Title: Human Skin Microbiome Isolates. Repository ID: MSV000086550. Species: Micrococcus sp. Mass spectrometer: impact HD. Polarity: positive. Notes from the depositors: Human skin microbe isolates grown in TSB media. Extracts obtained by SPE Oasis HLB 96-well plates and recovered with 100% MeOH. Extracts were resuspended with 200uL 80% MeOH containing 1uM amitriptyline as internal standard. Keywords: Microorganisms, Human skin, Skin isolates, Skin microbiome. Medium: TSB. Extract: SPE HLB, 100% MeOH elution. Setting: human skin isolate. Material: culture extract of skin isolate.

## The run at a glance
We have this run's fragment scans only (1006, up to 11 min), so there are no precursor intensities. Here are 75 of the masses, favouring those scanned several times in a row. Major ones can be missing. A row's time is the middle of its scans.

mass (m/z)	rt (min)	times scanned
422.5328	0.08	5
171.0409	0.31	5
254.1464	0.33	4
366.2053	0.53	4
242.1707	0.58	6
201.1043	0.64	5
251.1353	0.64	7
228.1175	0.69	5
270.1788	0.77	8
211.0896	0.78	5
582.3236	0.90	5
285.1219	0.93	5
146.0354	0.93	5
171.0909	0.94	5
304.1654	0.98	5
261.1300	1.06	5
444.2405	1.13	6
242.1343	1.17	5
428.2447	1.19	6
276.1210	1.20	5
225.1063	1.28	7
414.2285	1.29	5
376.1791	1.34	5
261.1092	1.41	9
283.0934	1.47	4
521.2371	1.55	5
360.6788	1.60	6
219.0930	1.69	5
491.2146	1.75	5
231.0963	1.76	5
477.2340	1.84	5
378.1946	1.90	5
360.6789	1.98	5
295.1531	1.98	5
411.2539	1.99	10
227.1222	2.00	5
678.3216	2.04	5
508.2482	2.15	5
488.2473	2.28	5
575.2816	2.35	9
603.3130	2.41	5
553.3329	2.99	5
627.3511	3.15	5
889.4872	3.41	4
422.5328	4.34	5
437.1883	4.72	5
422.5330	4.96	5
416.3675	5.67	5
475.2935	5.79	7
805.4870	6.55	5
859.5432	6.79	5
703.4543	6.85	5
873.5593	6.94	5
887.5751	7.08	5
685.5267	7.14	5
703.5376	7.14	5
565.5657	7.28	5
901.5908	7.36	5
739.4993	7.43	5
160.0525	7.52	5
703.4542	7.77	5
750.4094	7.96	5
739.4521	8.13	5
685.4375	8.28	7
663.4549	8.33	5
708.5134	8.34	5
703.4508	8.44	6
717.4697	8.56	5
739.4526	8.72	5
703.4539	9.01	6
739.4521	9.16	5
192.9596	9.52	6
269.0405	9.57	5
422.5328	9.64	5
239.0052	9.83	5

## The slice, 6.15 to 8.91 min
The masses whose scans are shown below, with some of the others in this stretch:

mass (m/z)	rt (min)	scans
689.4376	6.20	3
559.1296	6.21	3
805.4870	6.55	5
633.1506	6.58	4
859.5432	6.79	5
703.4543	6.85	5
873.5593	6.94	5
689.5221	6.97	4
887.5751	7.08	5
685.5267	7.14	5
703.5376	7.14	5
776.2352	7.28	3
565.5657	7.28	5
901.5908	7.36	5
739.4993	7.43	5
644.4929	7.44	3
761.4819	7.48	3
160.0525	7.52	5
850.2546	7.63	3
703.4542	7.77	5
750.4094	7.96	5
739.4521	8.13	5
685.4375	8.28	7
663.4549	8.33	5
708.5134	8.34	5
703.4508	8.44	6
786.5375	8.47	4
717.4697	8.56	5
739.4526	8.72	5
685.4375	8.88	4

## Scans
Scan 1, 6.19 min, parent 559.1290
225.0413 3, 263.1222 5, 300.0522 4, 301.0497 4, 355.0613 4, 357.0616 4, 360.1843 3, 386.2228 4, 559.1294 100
Tentative composition C26H25ClN6NaO3S+. A better scan would help confirm this.
Chance of each structure for C26H25ClN6O3S [M+Na]+: N#CCCN(C1CCCC1)S(=O)(=O)c1ccc(Nc2ncc3c(n2)-c2ccc(Cl)cc2NC(=O)C3)cc1 (0.08); [C-]#[N+]CCN(C1CCCC1)S(=O)(=O)c1ccc(Nc2ncc3c(n2)-c2ccc(Cl)cc2NC(=O)C3)cc1 (0.03); none of these (0.89)
Peak assignments: m/z 559.1294 precursor; m/z 360.1843 C23H24N2O2+•; m/z 357.0616 C17H11ClN6Na+

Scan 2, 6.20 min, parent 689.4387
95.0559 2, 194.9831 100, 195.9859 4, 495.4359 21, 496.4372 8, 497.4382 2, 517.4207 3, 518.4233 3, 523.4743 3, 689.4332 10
Tentative composition C34H67NaO10P+.

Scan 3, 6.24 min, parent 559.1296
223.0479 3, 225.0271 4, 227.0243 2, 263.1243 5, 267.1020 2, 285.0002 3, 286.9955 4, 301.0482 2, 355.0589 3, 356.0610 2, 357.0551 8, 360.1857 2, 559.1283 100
Tentative composition C26H25ClN6NaO3S+. A better scan would help confirm this.
Chance of each structure for C26H25ClN6O3S [M+Na]+: N#CCCN(C1CCCC1)S(=O)(=O)c1ccc(Nc2ncc3c(n2)-c2ccc(Cl)cc2NC(=O)C3)cc1 (0.08); [C-]#[N+]CCN(C1CCCC1)S(=O)(=O)c1ccc(Nc2ncc3c(n2)-c2ccc(Cl)cc2NC(=O)C3)cc1 (0.03); none of these (0.89)

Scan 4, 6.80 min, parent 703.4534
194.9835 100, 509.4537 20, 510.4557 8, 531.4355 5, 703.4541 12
Tentative composition C35H69NaO10P+.
Peak assignments: m/z 703.4541 precursor; m/z 509.4537 C30H62NaO4+ (C5H7O6P lost)

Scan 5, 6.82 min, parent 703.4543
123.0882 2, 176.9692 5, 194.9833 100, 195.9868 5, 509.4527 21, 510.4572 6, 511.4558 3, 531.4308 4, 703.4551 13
Tentative composition C35H69NaO10P+.
Peak assignments: m/z 703.4551 precursor; m/z 509.4527 C30H62NaO4+ (C5H7O6P lost)

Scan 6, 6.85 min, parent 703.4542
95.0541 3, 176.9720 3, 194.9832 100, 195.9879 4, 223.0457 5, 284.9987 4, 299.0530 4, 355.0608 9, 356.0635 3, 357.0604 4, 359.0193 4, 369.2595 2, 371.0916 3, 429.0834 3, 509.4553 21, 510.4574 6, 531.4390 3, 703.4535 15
Tentative composition C35H69NaO10P+.

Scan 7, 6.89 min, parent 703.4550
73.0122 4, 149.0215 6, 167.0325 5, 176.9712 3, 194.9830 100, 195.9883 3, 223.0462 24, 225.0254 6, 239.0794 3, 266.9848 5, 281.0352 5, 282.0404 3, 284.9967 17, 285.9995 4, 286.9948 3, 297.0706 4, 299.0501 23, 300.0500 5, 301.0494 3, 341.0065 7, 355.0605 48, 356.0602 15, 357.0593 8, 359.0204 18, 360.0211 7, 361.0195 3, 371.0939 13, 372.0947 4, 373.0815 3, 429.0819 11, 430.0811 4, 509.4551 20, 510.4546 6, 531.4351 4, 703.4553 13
Tentative composition C35H69NaO10P+. This ion alone may not settle the call.

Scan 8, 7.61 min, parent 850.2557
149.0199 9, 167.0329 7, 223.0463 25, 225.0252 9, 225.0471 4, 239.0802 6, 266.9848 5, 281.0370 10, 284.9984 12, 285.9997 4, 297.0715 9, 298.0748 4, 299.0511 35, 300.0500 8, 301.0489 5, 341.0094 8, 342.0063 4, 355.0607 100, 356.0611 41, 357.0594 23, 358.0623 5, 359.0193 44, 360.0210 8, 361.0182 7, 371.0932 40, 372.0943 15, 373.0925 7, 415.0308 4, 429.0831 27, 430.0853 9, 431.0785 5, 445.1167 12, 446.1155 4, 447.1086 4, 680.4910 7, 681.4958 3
Tentative composition C42H44NO18+. This ion alone may not settle the call.
Peak assignments: m/z 445.1167 C25H19NO7+•; m/z 429.0831 C21H17O10+; m/z 415.0308 C19H11O11+; m/z 373.0925 C19H17O8+; m/z 361.0182 C16H9O10+; m/z 357.0594 C18H13O8+; m/z 300.0500 C15H10NO6+; m/z 167.0329 C8H7O4+

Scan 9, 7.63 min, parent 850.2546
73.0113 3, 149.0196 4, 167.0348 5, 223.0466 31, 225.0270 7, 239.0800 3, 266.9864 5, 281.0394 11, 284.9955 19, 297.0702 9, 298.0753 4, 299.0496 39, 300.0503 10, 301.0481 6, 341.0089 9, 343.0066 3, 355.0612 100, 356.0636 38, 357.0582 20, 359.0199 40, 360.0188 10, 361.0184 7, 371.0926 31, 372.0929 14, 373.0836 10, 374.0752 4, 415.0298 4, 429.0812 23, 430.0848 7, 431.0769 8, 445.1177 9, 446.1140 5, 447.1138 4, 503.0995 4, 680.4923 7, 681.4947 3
Tentative composition C42H44NO18+. This ion alone may not settle the call.
Peak assignments: m/z 446.1140 C14H24NO15+; m/z 445.1177 C15H25O15+; m/z 431.0769 C24H15O8+; m/z 429.0812 C21H17O10+; m/z 372.0929 C15H18NO10+; m/z 371.0926 C23H15O5+; m/z 361.0184 C16H9O10+; m/z 360.0188 C12H10NO12+; m/z 284.9955 C6H7NO12+•; m/z 223.0466 C10H9NO5+•; m/z 167.0348 C8H7O4+

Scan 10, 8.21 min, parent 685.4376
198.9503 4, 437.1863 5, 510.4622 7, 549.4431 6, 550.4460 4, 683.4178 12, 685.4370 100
The ion is C42H63NaO4P+. This ion alone may not settle the call.

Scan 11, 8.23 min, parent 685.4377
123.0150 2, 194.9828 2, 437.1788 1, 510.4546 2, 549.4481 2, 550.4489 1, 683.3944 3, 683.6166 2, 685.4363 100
The ion is C42H63NaO4P+. This ion alone may not settle the call.

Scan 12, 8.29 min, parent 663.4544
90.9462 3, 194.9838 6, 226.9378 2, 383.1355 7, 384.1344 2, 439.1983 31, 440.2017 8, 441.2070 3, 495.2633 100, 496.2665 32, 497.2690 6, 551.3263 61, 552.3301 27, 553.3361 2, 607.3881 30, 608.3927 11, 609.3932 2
The ion is C42H64O4P+. A better scan would help confirm this.

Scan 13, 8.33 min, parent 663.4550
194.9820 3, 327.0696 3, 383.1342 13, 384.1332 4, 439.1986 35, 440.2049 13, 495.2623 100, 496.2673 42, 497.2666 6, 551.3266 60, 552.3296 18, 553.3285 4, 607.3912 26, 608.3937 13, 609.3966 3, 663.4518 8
The ion is C42H64O4P+. A better scan would help confirm this.

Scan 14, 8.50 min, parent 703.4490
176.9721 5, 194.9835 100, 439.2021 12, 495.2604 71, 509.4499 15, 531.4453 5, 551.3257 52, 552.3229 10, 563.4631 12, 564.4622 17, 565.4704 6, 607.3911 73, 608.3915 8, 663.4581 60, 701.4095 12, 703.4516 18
Tentative composition C42H65NaO5P+. A better scan would help confirm this.
Peak assignments: m/z 703.4516 precursor; m/z 607.3911 C38H56O4P+ (C4H9NaO lost); m/z 551.3257 C32H49NaO4P+ (C10H16O lost)

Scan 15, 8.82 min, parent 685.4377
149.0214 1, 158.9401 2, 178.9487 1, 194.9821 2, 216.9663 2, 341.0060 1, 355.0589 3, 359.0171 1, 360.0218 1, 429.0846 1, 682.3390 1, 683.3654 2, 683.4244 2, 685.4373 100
The ion is C42H63NaO4P+. This ion alone may not settle the call.

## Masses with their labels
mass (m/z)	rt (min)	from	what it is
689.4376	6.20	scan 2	tentatively C34H67NaO10P+
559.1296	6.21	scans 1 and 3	tentatively C26H25ClN6NaO3S+
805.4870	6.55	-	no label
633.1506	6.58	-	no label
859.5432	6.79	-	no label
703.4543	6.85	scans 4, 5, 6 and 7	tentatively C35H69NaO10P+
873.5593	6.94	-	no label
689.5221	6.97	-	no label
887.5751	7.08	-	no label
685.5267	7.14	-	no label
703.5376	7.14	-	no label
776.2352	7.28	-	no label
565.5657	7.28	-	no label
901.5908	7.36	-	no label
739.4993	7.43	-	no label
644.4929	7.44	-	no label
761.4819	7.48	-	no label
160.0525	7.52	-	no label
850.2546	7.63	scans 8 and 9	tentatively C42H44NO18+
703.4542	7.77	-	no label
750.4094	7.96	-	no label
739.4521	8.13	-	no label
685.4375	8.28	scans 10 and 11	probably C42H63NaO4P+
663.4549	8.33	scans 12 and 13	probably C42H64O4P+
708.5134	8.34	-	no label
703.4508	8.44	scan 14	tentatively C42H65NaO5P+
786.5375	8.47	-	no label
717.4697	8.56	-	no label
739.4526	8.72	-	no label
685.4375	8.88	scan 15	probably C42H63NaO4P+